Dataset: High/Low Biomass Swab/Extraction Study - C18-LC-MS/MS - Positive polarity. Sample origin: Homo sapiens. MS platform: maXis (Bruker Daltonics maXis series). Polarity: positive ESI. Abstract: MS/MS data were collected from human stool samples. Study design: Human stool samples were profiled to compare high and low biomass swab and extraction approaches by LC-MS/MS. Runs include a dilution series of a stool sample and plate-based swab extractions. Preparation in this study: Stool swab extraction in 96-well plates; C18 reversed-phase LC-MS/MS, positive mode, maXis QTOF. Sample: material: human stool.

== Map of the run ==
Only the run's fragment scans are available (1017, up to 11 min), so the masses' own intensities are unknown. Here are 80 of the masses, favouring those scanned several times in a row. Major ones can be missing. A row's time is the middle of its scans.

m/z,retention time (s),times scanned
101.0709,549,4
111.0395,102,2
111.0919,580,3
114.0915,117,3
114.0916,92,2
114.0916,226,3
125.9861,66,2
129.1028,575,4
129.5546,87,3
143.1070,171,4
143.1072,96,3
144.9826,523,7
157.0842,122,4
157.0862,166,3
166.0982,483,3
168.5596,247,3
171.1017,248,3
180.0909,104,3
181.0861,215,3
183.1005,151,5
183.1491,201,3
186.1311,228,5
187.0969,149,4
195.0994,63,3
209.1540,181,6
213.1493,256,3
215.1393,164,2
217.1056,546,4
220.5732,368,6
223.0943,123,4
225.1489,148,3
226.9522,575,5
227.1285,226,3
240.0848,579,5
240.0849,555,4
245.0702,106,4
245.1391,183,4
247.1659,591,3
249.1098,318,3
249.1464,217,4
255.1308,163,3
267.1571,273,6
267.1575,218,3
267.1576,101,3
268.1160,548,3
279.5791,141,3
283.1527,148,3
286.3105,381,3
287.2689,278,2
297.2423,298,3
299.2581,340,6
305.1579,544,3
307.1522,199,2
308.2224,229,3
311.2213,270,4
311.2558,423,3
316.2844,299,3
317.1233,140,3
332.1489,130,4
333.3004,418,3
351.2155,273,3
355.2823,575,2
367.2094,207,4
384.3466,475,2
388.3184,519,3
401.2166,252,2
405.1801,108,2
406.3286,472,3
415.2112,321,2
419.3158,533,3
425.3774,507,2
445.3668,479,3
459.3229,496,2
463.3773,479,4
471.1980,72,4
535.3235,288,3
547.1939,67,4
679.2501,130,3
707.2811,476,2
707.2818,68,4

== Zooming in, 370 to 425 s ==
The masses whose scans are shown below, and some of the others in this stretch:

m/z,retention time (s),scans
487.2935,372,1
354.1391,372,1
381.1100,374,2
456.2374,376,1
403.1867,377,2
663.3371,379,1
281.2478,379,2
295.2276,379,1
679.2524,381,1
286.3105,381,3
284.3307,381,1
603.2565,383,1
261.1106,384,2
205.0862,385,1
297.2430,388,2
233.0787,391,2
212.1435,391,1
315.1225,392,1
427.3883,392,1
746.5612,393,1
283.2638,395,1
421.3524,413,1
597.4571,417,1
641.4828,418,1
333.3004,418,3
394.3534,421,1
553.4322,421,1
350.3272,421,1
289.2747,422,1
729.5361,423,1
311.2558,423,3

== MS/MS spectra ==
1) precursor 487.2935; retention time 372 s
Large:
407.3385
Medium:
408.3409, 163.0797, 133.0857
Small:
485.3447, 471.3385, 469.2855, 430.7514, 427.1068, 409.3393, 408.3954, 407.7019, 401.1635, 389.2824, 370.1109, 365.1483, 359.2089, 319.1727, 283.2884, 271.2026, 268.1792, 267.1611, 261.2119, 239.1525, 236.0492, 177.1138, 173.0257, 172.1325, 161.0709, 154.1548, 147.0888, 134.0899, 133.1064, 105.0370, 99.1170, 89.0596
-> Tentatively C12-alkyl-5-ethoxy-sulfate, CCCCCCCCCCCCOCCOCCOCCOCCOCCOS(=O)(=O)O or a related isomer (C22H46O9S, [M+H]+). Likely class: Organic sulfuric acids and derivatives. A better scan would help confirm this.
Fragment ions:
  89.0596 = C4H9O2+
  99.1170 = C7H15+
  105.0370 = C4H9OS+
  133.0857 = C6H13O3+
  163.0797 = C7H15O2S+
  173.0257 = C7H9O3S+
  177.1138 = C8H17O4+
  407.3385 = C22H47O6+ loss of SO3
  469.2855 = C22H45O8S+ loss of H2O

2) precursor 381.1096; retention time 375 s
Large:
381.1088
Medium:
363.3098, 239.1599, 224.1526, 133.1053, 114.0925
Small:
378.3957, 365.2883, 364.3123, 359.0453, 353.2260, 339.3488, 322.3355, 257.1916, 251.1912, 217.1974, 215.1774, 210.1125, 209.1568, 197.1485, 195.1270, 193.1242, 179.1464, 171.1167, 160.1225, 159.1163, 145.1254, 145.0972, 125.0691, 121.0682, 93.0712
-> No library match. Formula: undetermined. Small ions: 114.0925 C6H12NO+, 93.0712 C7H9+.

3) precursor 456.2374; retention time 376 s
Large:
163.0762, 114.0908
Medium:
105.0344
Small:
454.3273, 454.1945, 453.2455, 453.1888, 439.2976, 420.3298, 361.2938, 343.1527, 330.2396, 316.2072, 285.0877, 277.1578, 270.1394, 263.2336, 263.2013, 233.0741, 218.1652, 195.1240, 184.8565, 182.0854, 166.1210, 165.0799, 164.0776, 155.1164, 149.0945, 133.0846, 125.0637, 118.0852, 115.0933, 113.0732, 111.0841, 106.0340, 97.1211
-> Tentative composition C26H34NO6+.
Fragment ions:
  105.0344 = C7H5O+
  114.0908 = C6H12NO+
  163.0762 = C10H11O2+
  195.1240 = C8H19O5+
  263.2013 = C17H27O2+
  277.1578 = C20H21O+
  316.2072 = C23H26N+
  343.1527 = C20H23O5+

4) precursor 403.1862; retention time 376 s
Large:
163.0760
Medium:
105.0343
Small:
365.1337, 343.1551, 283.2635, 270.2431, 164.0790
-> Tentative composition C21H27N2O6+.
Fragment ions:
  105.0343 = C7H5O+
  163.0760 = C10H11O2+

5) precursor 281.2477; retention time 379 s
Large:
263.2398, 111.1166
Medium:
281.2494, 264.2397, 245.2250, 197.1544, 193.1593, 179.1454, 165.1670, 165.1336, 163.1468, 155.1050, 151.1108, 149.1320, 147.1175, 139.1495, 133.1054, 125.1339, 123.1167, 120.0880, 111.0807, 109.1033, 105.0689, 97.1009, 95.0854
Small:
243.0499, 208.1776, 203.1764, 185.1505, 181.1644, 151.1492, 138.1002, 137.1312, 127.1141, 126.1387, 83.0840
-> The ion is C18H33O2+.
Fragment ions:
  95.0854 = C7H11+
  97.1009 = C7H13+
  105.0689 = C8H9+
  111.0807 = C7H11O+
  111.1166 = C8H15+
  123.1167 = C9H15+
  125.1339 = C9H17+
  137.1312 = C10H17+
  139.1495 = C10H19+
  147.1175 = C11H15+
  149.1320 = C11H17+
  151.1108 = C10H15O+
  151.1492 = C11H19+
  163.1468 = C12H19+
  193.1593 = C13H21O+ loss of C5H12O
  197.1544 = C12H21O2+ loss of C6H12
  245.2250 = C18H29+ loss of 2 H2O
  281.2494 = precursor

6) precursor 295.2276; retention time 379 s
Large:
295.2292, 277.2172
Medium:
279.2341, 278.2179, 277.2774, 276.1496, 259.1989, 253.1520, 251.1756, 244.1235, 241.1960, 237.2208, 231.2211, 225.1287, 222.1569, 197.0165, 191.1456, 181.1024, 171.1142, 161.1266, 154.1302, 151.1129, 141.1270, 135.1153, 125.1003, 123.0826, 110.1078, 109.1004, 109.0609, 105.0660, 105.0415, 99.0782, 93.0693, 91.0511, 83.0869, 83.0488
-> The ion is C18H31O3+. Some main peaks are unassigned, so the spectrum may be mixed.

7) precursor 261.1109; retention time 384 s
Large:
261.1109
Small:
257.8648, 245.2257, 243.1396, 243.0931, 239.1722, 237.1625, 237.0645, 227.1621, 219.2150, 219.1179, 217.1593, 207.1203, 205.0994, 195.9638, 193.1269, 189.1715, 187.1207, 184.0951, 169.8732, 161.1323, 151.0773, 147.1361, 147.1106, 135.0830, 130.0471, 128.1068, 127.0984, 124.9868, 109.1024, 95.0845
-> Tentative composition C13H18NaO4+. This ion alone may not settle the call.

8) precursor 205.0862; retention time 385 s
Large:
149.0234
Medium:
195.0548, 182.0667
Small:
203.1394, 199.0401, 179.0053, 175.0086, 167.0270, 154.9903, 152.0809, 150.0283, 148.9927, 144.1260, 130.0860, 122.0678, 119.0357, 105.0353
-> Tentative composition C12H13O3+. Some main peaks are unassigned, so the spectrum may be mixed.

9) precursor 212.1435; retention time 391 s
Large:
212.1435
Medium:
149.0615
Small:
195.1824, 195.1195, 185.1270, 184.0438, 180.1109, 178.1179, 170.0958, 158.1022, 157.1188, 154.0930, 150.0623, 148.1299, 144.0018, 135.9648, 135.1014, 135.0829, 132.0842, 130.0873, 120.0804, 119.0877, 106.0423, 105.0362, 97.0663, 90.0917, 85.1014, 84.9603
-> Tentative composition C15H18N+. A better scan would help confirm this.

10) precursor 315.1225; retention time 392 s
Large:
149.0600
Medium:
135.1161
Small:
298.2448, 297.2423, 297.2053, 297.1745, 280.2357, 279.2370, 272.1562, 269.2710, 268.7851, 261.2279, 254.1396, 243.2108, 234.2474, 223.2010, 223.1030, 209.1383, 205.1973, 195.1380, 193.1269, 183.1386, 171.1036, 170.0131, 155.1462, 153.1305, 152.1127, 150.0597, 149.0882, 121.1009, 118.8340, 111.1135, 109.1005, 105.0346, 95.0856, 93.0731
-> Tentative composition C18H19O5+.
Fragment ions:
  95.0856 = C7H11+
  105.0346 = C7H5O+
  109.1005 = C8H13+
  121.1009 = C9H13+
  135.1161 = C10H15+
  149.0600 = C9H9O2+
Ranked candidates for C18H18O5 [M+H]+:
  40% Diethylene glycol dibenzoate, O=C(OCCOCCOC(=O)c1ccccc1)c1ccccc1
  60% none of these

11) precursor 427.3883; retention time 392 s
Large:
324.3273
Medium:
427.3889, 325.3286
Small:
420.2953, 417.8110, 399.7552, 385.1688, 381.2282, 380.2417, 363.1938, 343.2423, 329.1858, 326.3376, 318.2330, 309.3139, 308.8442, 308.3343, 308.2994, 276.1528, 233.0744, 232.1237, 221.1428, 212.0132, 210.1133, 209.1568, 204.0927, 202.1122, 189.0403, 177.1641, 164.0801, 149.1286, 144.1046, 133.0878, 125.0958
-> Tentatively carboxymethyl-dimethyl-[3-(octadecanoylamino)propyl]azanium, CCCCCCCCCCCCCCCCCC(=O)NCCC[N+](C)(C)CC(=O)[O-] or a related isomer (C25H50N2O3, [M+H]+). A better scan would help confirm this.
Fragment ions:
  309.3139 = C21H41O+
  324.3273 = C21H42NO+
  427.3889 = precursor

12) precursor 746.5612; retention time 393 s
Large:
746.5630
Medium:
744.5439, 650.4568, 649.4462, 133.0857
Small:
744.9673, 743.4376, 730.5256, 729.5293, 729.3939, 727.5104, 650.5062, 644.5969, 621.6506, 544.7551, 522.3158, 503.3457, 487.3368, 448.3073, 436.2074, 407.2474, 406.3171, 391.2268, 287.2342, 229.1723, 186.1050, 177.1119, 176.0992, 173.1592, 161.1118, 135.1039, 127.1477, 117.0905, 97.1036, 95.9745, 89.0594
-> Tentative composition C37H80NO13+. A better scan would help confirm this.

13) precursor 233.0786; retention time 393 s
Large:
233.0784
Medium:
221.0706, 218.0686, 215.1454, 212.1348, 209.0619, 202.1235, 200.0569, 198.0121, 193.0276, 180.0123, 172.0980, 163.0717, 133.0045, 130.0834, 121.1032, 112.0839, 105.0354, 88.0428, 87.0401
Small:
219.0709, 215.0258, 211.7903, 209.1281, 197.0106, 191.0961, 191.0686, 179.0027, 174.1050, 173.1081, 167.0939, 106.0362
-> Tentative composition C11H14NaO4+. This ion alone may not settle the call. Some main peaks are unassigned, so the spectrum may be mixed.

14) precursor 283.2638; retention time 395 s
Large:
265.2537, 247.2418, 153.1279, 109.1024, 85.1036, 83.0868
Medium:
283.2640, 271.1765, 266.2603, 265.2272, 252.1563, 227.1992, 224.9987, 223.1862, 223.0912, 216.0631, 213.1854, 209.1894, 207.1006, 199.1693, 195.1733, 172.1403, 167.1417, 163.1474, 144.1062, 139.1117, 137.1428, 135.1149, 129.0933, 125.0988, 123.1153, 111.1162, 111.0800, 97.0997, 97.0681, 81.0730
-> The ion is C18H35O2+. Some main peaks are unassigned, so the spectrum may be mixed.

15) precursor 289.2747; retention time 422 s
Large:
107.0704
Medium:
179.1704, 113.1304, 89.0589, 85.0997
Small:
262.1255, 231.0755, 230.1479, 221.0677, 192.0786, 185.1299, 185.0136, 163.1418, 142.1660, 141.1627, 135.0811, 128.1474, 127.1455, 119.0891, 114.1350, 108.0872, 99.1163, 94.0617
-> Tentative composition C17H37O3+. A better scan would help confirm this.

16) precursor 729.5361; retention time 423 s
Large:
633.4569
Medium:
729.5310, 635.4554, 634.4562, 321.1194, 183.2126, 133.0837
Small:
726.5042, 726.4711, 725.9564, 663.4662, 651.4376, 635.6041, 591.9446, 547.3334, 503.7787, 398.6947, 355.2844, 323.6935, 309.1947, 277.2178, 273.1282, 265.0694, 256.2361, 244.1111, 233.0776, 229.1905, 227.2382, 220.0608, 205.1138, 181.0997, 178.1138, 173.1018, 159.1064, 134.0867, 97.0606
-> Tentative composition C37H77O13+. A better scan would help confirm this.

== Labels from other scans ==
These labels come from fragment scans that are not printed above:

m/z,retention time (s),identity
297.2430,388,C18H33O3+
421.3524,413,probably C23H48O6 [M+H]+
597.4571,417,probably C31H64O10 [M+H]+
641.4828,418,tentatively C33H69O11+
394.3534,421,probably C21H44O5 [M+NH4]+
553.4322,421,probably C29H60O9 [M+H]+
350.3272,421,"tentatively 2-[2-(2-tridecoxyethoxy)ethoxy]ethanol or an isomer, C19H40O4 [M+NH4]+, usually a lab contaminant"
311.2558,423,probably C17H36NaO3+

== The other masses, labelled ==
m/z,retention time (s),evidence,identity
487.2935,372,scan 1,"tentatively C12-alkyl-5-ethoxy-sulfate or an isomer, C22H46O9S [M+H]+, usually a lab contaminant"
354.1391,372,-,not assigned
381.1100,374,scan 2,not assigned
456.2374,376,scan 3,tentatively C26H34NO6+
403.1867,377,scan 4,tentatively C21H27N2O6+
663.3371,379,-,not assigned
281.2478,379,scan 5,C18H33O2+
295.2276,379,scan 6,probably C18H31O3+ (the spectrum may be mixed)
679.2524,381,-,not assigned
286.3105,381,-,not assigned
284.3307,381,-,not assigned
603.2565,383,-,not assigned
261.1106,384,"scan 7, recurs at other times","tentatively C13H18NaO4+ (perhaps background, or a peak's tail)"
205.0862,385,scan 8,tentatively C12H13O3+ (the spectrum may be mixed)
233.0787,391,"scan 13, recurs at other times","tentatively C11H14NaO4+ (the spectrum may be mixed) (perhaps background, or a peak's tail)"
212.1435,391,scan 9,tentatively C15H18N+
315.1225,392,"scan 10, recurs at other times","tentatively C18H19O5+ (perhaps background, or a peak's tail)"
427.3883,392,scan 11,"tentatively carboxymethyl-dimethyl-[3-(octadecanoylamino)propyl]azanium or an isomer, C25H50N2O3 [M+H]+, usually a lab contaminant"
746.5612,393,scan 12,tentatively C37H80NO13+
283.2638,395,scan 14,probably C18H35O2+ (the spectrum may be mixed)
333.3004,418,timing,"probably [M+H]+ of the molecule that gives 350.3272 (tentatively 2-[2-(2-tridecoxyethoxy)ethoxy]ethanol or an isomer), usually a lab contaminant"
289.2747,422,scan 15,tentatively C17H37O3+
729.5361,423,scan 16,tentatively C37H77O13+

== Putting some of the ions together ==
- At 421 s, 2 masses probably come from one molecule, tentatively 2-[2-(2-tridecoxyethoxy)ethoxy]ethanol or an isomer (C19H40O4), usually a lab contaminant: 350.3272 [M+NH4]+ and 333.3004 [M+H]+.